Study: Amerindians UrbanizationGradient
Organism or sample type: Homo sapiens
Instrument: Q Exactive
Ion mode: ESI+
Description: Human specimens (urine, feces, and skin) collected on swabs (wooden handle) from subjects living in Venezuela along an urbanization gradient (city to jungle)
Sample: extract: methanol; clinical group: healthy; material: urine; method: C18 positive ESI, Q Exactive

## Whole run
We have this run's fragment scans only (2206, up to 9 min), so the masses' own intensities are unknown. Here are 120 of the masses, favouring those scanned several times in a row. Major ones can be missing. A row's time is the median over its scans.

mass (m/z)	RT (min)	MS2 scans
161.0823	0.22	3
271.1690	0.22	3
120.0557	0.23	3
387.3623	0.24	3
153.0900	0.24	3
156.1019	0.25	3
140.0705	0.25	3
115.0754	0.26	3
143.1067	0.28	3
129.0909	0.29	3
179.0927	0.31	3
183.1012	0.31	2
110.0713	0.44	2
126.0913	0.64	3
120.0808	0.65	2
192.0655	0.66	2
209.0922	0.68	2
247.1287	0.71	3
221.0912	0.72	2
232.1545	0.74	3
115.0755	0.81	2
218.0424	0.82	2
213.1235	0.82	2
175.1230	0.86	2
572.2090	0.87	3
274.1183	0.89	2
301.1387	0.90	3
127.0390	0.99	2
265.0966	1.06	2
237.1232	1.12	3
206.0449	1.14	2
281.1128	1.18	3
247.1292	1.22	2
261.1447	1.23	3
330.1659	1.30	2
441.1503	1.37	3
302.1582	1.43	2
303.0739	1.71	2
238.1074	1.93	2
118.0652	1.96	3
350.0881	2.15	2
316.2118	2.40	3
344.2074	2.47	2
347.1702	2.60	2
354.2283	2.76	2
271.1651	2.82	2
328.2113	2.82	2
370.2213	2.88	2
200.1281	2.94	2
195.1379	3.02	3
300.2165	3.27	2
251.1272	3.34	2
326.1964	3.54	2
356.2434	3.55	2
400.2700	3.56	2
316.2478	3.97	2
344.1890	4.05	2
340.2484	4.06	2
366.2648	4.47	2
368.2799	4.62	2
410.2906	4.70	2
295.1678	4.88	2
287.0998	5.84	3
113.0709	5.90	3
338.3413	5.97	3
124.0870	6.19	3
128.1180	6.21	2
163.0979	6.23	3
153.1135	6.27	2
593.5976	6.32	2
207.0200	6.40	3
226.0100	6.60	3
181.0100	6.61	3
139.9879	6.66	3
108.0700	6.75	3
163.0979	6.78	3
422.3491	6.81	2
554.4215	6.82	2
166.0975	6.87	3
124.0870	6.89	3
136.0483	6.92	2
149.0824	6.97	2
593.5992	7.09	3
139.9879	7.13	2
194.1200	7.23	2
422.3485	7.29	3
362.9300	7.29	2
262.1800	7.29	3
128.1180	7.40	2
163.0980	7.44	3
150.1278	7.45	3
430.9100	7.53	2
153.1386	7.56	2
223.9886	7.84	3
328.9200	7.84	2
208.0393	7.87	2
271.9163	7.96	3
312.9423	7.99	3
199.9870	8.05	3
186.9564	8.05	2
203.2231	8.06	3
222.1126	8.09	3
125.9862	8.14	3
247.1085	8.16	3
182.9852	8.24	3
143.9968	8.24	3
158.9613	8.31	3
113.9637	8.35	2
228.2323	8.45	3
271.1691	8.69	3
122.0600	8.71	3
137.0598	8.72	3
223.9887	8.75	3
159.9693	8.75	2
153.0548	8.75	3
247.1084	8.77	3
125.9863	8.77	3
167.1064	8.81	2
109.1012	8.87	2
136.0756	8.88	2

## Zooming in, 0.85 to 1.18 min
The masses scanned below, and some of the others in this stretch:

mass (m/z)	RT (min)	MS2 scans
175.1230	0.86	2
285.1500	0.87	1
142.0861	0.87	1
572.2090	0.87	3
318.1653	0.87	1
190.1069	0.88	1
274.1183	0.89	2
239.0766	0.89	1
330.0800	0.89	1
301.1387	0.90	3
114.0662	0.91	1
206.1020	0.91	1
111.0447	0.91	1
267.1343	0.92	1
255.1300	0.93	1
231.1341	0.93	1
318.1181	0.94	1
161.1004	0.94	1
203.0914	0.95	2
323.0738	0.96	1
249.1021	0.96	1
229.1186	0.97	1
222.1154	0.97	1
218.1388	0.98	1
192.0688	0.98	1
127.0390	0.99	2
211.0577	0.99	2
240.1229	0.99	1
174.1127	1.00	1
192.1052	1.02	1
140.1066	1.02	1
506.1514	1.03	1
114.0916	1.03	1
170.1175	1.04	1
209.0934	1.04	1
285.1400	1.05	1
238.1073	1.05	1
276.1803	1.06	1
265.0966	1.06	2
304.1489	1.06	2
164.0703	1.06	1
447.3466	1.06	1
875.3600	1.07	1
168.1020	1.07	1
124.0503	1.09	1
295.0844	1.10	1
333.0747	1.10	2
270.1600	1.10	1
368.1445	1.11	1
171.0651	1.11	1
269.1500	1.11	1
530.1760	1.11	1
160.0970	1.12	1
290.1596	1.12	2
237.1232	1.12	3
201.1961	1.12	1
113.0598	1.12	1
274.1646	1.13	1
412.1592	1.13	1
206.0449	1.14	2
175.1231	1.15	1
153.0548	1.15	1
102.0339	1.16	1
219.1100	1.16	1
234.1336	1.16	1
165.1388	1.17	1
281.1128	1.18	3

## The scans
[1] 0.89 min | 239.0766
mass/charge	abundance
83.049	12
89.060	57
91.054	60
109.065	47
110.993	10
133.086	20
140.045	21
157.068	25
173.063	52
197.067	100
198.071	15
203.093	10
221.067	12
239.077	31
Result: Ion formula probably C8H15O8+. This ion alone may not settle the call.

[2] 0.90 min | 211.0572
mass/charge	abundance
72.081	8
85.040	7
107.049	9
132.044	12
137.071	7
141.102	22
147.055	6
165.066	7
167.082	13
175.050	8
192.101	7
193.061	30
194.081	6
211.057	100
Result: Small ions: 85.040 C3H5N2O+.

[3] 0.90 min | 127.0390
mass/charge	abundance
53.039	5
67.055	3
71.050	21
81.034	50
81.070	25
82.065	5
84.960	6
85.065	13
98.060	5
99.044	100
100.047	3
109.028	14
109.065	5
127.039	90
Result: Composition C6H7O3+; not identified further.
Annotated peaks: 53.039: C4H5+; 71.050: C4H7O+; 81.034: C5H5O+; 99.044: C5H7O2+; 109.028: C6H5O2+; 127.039: C6H7O3+ (precursor)

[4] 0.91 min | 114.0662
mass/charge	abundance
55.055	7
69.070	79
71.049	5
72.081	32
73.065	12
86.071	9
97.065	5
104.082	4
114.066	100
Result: Ion formula probably C4H8N3O+. The call may need more than this one scan. Much of the strong signal is not assigned to this ion.

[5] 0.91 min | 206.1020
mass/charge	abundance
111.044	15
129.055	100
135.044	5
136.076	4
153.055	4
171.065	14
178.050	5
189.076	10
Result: Composition C8H16NO5+; not identified further.
Annotated peaks: 111.044: C6H7O2+; 129.055: C6H9O3+; 135.044: C8H7O2+; 171.065: C8H11O4+; 189.076: C8H13O5+

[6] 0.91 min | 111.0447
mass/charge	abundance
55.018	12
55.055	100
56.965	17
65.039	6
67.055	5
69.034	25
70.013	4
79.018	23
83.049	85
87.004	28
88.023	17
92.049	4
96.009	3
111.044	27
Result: Composition C6H7O2+; not identified further.
Annotated peaks: 55.018: C3H3O+; 55.055: C4H7+; 65.039: C5H5+; 67.055: C5H7+; 69.034: C4H5O+; 79.018: C5H3O+; 83.049: C5H7O+; 111.044: C6H7O2+ (precursor)

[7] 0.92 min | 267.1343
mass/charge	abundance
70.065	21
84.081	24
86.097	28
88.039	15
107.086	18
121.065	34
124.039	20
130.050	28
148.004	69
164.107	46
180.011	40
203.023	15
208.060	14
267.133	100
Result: Ion formula probably C13H19N2O4+. A better scan would help confirm this.
Annotated peaks: 70.065: C4H8N+; 84.081: C5H10N+; 86.097: C5H12N+; 88.039: C3H6NO2+; 107.086: C8H11+; 121.065: C8H9O+; 124.039: C6H6NO2+; 130.050: C5H8NO3+; 164.107: C10H14NO+; 208.060: C10H10NO4+; 267.133: C13H19N2O4+ (precursor)

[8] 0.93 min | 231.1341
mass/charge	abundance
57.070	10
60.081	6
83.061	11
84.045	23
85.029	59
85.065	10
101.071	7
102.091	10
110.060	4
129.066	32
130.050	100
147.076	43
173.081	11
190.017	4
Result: Ion C10H19N2O4+, likely [M+H]+ of C10H18N2O4; structure open. Likely class: Carboxylic acids and derivatives.
Annotated peaks: 57.070: C4H9+; 60.081: C3H10N+; 83.061: C4H7N2+; 84.045: C4H6NO+; 85.029: C4H5O2+; 85.065: C5H9O+; 101.071: C4H9N2O+; 102.091: C5H12NO+; 110.060: C6H8NO+; 129.066: C5H9N2O2+; 130.050: C5H8NO3+; 147.076: C5H11N2O3+; 173.081: C8H13O4+
Possible structures for C10H18N2O4 [M+H]+ (probability): 0.21 valerylglutamine, CCCCC(=O)NC(CCC(N)=O)C(=O)O; 0.06 isovalerylglutamine, CC(C)CC(=O)NC(CCC(N)=O)C(=O)O; 0.73 something else

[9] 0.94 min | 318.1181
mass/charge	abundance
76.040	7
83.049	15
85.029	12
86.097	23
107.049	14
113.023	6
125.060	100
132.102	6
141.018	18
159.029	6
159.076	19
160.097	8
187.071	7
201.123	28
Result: Composition C13H20NO8+; not identified further. Likely class: Organooxygen compounds.
Annotated peaks: 83.049: C5H7O+; 85.029: C4H5O2+; 107.049: C7H7O+; 113.023: C5H5O3+; 125.060: C7H9O2+; 141.018: C6H5O4+; 159.029: C6H7O5+; 160.097: C7H14NO3+

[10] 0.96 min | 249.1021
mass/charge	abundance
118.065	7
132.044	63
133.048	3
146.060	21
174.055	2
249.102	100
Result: Ion C16H13N2O+, likely [M+H]+ of C16H12N2O; structure open. Likely class: Indoles and derivatives.
Annotated peaks: 118.065: C8H8N+; 132.044: C8H6NO+; 146.060: C9H8NO+; 249.102: C16H13N2O+ (precursor)
Possible structures for C16H12N2O [M+H]+ (probability): 0.33 2-(1H-indol-3-yl)-1,2-dihydroindol-3-one, O=C1c2ccccc2NC1c1c[nH]c2ccccc12; 0.04 3-(1H-indol-3-yl)-1,3-dihydroindol-2-one, OC1=Nc2ccccc2C1c1c[nH]c2ccccc12 (in silico); 0.04 2-(1H-indol-3-ylmethylideneamino)benzaldehyde, O=Cc1ccccc1N=Cc1c[nH]c2ccccc12; 0.59 something else

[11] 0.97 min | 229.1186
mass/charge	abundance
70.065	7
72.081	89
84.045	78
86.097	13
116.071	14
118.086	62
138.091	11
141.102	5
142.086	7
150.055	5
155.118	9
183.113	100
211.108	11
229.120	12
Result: Composition C10H17N2O4+; not identified further. Likely class: Carboxylic acids and derivatives.
Annotated peaks: 70.065: C4H8N+; 72.081: C4H10N+; 84.045: C4H6NO+; 86.097: C5H12N+; 116.071: C5H10NO2+; 118.086: C5H12NO2+; 138.091: C8H12NO+; 141.102: C7H13N2O+; 142.086: C7H12NO2+; 150.055: C8H8NO2+; 155.118: C8H15N2O+; 183.113: C9H15N2O2+; 211.108: C10H15N2O3+; 229.120: C10H17N2O4+ (precursor)
Possible structures for C10H16N2O4 [M+H]+ (probability): 0.29 Pyroglutamylvaline, CC(C)C(NC(=O)C1CCC(=O)N1)C(=O)O; 0.07 3-(3,6-dioxo-5-propan-2-ylpiperazin-2-yl)propanoic acid, CC(C)C1NC(=O)C(CCC(=O)O)NC1=O; 0.64 something else

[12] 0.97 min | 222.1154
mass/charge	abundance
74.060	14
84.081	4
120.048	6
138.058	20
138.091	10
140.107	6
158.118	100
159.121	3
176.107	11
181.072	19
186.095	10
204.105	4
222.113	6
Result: Ion formula probably C9H20NO3S+.
Annotated peaks: 74.060: C3H8NO+; 84.081: C5H10N+; 120.048: C4H10NOS+; 138.058: C4H12NO2S+; 138.091: C8H12NO+; 140.107: C8H14NO+; 158.118: C8H16NO2+; 186.095: C9H16NOS+; 204.105: C9H18NO2S+

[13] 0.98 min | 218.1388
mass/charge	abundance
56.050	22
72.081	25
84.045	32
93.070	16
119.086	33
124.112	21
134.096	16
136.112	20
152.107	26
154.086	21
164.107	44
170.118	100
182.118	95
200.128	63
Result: Composition C10H20NO4+; not identified further.
Annotated peaks: 56.050: C3H6N+; 72.081: C4H10N+; 84.045: C4H6NO+; 93.070: C7H9+; 119.086: C9H11+; 124.112: C8H14N+; 134.096: C9H12N+; 136.112: C9H14N+; 152.107: C9H14NO+; 154.086: C8H12NO2+; 164.107: C10H14NO+; 170.118: C9H16NO2+; 182.118: C10H16NO2+; 200.128: C10H18NO3+

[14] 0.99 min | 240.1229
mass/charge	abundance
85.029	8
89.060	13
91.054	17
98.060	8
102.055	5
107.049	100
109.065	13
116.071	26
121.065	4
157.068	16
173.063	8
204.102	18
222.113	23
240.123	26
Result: Composition C12H18NO4+; not identified further.
Annotated peaks: 85.029: C4H5O2+; 89.060: C4H9O2+; 91.054: C7H7+; 98.060: C5H8NO+; 102.055: C4H8NO2+; 107.049: C7H7O+; 109.065: C7H9O+; 116.071: C5H10NO2+; 121.065: C8H9O+; 204.102: C12H14NO2+; 222.113: C12H16NO3+; 240.123: C12H18NO4+ (precursor)

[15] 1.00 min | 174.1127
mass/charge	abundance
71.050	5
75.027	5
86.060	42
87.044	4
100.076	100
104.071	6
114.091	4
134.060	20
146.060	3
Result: Ion C8H16NO3+, likely [M+H]+ of C8H15NO3; structure open.
Annotated peaks: 71.050: C4H7O+; 86.060: C4H8NO+; 100.076: C5H10NO+; 104.071: C4H10NO2+

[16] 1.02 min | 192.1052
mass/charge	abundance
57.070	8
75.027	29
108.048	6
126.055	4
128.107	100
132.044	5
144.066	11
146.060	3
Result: Ion C8H18NO2S+, likely [M+H]+ of C8H17NO2S; structure open.
Annotated peaks: 57.070: C4H9+; 75.027: C3H7S+; 108.048: C3H10NOS+; 128.107: C7H14NO+

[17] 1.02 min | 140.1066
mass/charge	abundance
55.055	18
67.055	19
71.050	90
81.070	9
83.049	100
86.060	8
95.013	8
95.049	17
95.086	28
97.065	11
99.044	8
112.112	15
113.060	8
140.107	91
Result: Ion C8H14NO+, likely [M+H]+ of C8H13NO; structure open.
Annotated peaks: 55.055: C4H7+; 67.055: C5H7+; 71.050: C4H7O+; 81.070: C6H9+; 83.049: C5H7O+; 86.060: C4H8NO+; 95.049: C6H7O+; 95.086: C7H11+; 97.065: C6H9O+; 112.112: C7H14N+; 140.107: C8H14NO+ (precursor)

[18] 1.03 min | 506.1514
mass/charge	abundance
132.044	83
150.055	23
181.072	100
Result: Ion formula probably C21H24N5O10+.
Annotated peaks: 132.044: C8H6NO+; 150.055: C8H8NO2+; 181.072: C7H9N4O2+
Possible structures for C21H23N5O10 [M+H]+ (probability): 0.16 Cn1c(=O)c2c(ncn2CNc2ccccc2C(=O)OC2OC(C(=O)O)C(O)C(O)C2O)n(C)c1=O (in silico); 0.84 something else

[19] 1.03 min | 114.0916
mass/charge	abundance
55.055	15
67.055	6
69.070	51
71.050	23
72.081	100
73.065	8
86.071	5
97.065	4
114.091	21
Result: Ion C6H12NO+, likely [M+H]+ of C6H11NO; structure open.
Annotated peaks: 55.055: C4H7+; 67.055: C5H7+; 69.070: C5H9+; 71.050: C4H7O+; 72.081: C4H10N+; 73.065: C4H9O+; 114.091: C6H12NO+ (precursor)

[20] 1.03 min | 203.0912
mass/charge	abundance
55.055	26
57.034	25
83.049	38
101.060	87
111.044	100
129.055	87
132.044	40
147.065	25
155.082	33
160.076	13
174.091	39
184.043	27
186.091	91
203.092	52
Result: Composition C9H15O5+; not identified further. A better scan would help confirm this.
Annotated peaks: 55.055: C4H7+; 57.034: C3H5O+; 83.049: C5H7O+; 101.060: C5H9O2+; 111.044: C6H7O2+; 129.055: C6H9O3+; 147.065: C6H11O4+; 203.092: C9H15O5+ (precursor)
Possible structures (probability): 0.08 6-(2,3-dihydroxypropoxy)-6-oxohexanoic acid, O=C(O)CCCCC(=O)OCC(O)CO as [M+H-H2O]+; 0.03 6-(oxiran-2-ylmethoxy)-6-oxohexanoic acid, O=C(O)CCCCC(=O)OCC1CO1 as [M+H]+; 0.03 O=C1CCCCC(=O)OCC(O)CO1 as [M+H]+ (in silico); 0.86 something else

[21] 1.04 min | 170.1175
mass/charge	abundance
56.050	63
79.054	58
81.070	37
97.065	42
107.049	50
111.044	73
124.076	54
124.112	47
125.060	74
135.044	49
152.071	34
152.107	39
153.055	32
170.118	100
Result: Composition C9H16NO2+; not identified further.
Annotated peaks: 56.050: C3H6N+; 79.054: C6H7+; 81.070: C6H9+; 97.065: C6H9O+; 107.049: C7H7O+; 111.044: C6H7O2+; 124.076: C7H10NO+; 124.112: C8H14N+; 125.060: C7H9O2+; 152.107: C9H14NO+; 170.118: C9H16NO2+ (precursor)

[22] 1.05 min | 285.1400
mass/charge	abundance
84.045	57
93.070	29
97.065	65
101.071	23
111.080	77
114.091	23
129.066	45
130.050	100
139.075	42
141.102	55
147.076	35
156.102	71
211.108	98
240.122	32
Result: Small ions: 156.102 C8H14NO2+, 147.076 C5H11N2O3+, 93.070 C7H9+, 84.045 C4H6NO+. Often a marker: 84.045 (glutamate or glutamine fragment); isomers are possible.

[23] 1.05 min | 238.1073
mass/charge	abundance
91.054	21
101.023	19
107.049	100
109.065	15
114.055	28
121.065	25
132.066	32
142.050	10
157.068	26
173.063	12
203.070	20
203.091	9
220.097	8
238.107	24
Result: Composition C12H16NO4+; not identified further.
Annotated peaks: 91.054: C7H7+; 101.023: C4H5O3+; 107.049: C7H7O+; 109.065: C7H9O+; 114.055: C5H8NO2+; 121.065: C8H9O+; 132.066: C5H10NO3+; 142.050: C6H8NO3+; 203.070: C12H11O3+; 220.097: C12H14NO3+; 238.107: C12H16NO4+ (precursor)

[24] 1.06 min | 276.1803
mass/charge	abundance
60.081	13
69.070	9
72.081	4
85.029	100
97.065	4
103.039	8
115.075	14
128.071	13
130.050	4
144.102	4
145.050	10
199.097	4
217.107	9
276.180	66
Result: acylcarnitine; CAR 6:0;O; C13H25NO5; [M+H]+. The places of the oxygens and of any double bond are not determined.
Annotated peaks: 60.081: C3H10N+; 69.070: C5H9+; 72.081: C4H10N+; 85.029: C4H5O2+; 97.065: C6H9O+; 103.039: C4H7O3+; 115.075: C6H11O2+; 128.071: C6H10NO2+; 145.050: C6H9O4+; 217.107: C10H17O5+; 276.180: C13H26NO5+ (precursor)

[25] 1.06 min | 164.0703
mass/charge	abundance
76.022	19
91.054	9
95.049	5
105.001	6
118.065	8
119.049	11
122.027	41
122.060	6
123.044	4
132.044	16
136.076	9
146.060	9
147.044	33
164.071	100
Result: Composition C9H10NO2+; not identified further.
Annotated peaks: 91.054: C7H7+; 95.049: C6H7O+; 118.065: C8H8N+; 119.049: C8H7O+; 122.060: C7H8NO+; 123.044: C7H7O2+; 132.044: C8H6NO+; 136.076: C8H10NO+; 146.060: C9H8NO+; 147.044: C9H7O2+; 164.071: C9H10NO2+ (precursor)

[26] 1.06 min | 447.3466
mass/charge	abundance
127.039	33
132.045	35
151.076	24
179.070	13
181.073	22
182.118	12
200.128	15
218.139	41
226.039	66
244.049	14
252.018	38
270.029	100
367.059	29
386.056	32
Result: Ion formula probably C28H47O4+. A better scan would help confirm this. Much of the strong signal is not assigned to this ion.

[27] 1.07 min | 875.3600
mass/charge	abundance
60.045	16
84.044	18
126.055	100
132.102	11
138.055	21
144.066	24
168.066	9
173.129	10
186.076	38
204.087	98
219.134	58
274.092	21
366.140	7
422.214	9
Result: Ion formula probably C34H59N4O22+.
Annotated peaks: 60.045: C2H6NO+; 84.044: C4H6NO+; 126.055: C6H8NO2+; 132.102: C6H14NO2+; 138.055: C7H8NO2+; 144.066: C6H10NO3+; 168.066: C8H10NO3+; 173.129: C8H17N2O2+; 186.076: C8H12NO4+; 204.087: C8H14NO5+; 219.134: C9H19N2O4+; 274.092: C11H16NO7+; 366.140: C14H24NO10+

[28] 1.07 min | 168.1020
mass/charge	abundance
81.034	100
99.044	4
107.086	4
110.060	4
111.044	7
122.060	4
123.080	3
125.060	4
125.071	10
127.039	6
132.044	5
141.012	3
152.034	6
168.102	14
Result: Composition C9H14NO2+; not identified further.
Annotated peaks: 81.034: C5H5O+; 99.044: C5H7O2+; 110.060: C6H8NO+; 111.044: C6H7O2+; 122.060: C7H8NO+; 168.102: C9H14NO2+ (precursor)

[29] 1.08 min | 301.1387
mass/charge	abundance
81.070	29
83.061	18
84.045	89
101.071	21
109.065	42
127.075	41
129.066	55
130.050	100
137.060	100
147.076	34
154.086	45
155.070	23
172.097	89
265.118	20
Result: Ion C13H21N2O6+, likely [M+H]+ of C13H20N2O6; structure open. Likely class: Carboxylic acids and derivatives.
Annotated peaks: 81.070: C6H9+; 83.061: C4H7N2+; 84.045: C4H6NO+; 101.071: C4H9N2O+; 109.065: C7H9O+; 127.075: C7H11O2+; 129.066: C5H9N2O2+; 130.050: C5H8NO3+; 137.060: C8H9O2+; 147.076: C5H11N2O3+; 154.086: C8H12NO2+; 155.070: C8H11O3+; 172.097: C8H14NO3+; 265.118: C13H17N2O4+

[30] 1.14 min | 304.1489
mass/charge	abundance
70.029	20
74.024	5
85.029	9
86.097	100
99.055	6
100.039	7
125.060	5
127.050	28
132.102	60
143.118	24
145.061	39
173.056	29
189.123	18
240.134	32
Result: Ion C12H22N3O6+, likely [M+H]+ of C12H21N3O6; structure open. Likely class: Polypeptides.
Annotated peaks: 70.029: C3H4NO+; 74.024: C2H4NO2+; 85.029: C4H5O2+; 86.097: C5H12N+; 99.055: C4H7N2O+; 100.039: C4H6NO2+; 125.060: C7H9O2+; 127.050: C5H7N2O2+; 132.102: C6H14NO2+; 143.118: C7H15N2O+; 145.061: C5H9N2O3+; 173.056: C6H9N2O4+; 189.123: C8H17N2O3+; 240.134: C11H18N3O3+
Possible structures for C12H21N3O6 [M+H]+ (probability): 0.16 Asp-Gly-Leu, CC(C)CC(NC(=O)CNC(=O)C(N)CC(=O)O)C(=O)O; 0.09 Asp-Gly-Ile, CCC(C)C(NC(=O)CNC(=O)C(N)CC(=O)O)C(=O)O; 0.75 something else

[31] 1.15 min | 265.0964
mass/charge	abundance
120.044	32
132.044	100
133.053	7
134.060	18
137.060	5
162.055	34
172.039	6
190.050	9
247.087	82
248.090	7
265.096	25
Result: Ion C16H13N2O2+, likely [M+H]+ of C16H12N2O2; structure open.
Annotated peaks: 120.044: C7H6NO+; 132.044: C8H6NO+; 134.060: C8H8NO+; 137.060: C8H9O2+; 162.055: C9H8NO2+; 172.039: C10H6NO2+; 247.087: C16H11N2O+; 265.096: C16H13N2O2+ (precursor)
Possible structures for C16H12N2O2 [M+H]+ (probability): 0.11 2-(3-oxo-1,2-dihydroindol-2-yl)-1,2-dihydroindol-3-one, O=C1c2ccccc2NC1C1Nc2ccccc2C1=O; 0.03 1-(3-oxo-1,2-dihydroindol-2-yl)-2H-indol-3-one, O=C1CN(C2Nc3ccccc3C2=O)c2ccccc21; 0.86 something else

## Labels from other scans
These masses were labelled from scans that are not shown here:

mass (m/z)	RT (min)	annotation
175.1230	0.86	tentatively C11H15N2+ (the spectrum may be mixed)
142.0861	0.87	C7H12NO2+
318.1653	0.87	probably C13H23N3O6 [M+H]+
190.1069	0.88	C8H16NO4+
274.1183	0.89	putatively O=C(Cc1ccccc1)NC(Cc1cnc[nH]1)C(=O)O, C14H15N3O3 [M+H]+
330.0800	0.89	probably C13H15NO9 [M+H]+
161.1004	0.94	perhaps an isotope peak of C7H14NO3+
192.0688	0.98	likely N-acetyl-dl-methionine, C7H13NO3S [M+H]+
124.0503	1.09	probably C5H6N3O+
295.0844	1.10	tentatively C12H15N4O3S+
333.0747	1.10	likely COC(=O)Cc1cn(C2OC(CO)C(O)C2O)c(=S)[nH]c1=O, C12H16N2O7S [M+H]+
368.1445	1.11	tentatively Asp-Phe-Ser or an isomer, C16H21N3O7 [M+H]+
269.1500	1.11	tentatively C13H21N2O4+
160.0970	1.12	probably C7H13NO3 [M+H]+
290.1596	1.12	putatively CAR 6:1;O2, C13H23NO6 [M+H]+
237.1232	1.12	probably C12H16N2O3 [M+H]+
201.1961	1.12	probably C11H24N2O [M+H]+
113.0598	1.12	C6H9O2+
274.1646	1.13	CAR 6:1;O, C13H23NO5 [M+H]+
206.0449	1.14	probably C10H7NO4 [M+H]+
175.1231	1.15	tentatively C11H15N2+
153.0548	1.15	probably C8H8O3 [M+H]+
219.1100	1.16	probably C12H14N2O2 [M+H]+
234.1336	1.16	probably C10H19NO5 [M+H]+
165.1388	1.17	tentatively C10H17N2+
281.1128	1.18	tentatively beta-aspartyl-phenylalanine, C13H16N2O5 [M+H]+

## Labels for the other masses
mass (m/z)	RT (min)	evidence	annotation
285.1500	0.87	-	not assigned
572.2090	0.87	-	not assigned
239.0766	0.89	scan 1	tentatively C8H15O8+
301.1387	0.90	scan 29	probably C13H20N2O6 [M+H]+
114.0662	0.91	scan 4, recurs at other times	tentatively C4H8N3O+ (the spectrum may be mixed) (perhaps background, or a peak's tail)
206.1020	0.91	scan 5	C8H16NO5+
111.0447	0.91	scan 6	C6H7O2+
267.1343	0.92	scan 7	tentatively C13H19N2O4+
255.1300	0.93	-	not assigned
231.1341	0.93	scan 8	probably C10H18N2O4 [M+H]+
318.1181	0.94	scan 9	C13H20NO8+
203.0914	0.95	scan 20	probably C9H15O5+
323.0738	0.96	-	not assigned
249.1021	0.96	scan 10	probably C16H12N2O [M+H]+
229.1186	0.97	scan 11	C10H17N2O4+
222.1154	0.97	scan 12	tentatively C9H20NO3S+
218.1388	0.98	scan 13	C10H20NO4+
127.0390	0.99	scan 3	C6H7O3+
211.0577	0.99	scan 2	not assigned
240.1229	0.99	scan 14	C12H18NO4+
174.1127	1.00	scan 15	probably C8H15NO3 [M+H]+
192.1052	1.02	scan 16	probably C8H17NO2S [M+H]+
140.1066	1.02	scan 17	probably C8H13NO [M+H]+
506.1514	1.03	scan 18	tentatively C21H24N5O10+
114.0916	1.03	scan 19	probably C6H11NO [M+H]+
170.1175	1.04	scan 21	C9H16NO2+
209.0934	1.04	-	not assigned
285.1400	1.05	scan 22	not assigned
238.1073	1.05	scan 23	C12H16NO4+
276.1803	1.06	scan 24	CAR 6:0;O, C13H25NO5 [M+H]+
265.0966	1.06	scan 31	probably C16H12N2O2 [M+H]+
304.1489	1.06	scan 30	probably C12H21N3O6 [M+H]+
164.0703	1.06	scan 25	C9H10NO2+
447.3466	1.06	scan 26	tentatively C28H47O4+ (the spectrum may be mixed)
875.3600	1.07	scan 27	tentatively C34H59N4O22+
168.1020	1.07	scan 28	C9H14NO2+
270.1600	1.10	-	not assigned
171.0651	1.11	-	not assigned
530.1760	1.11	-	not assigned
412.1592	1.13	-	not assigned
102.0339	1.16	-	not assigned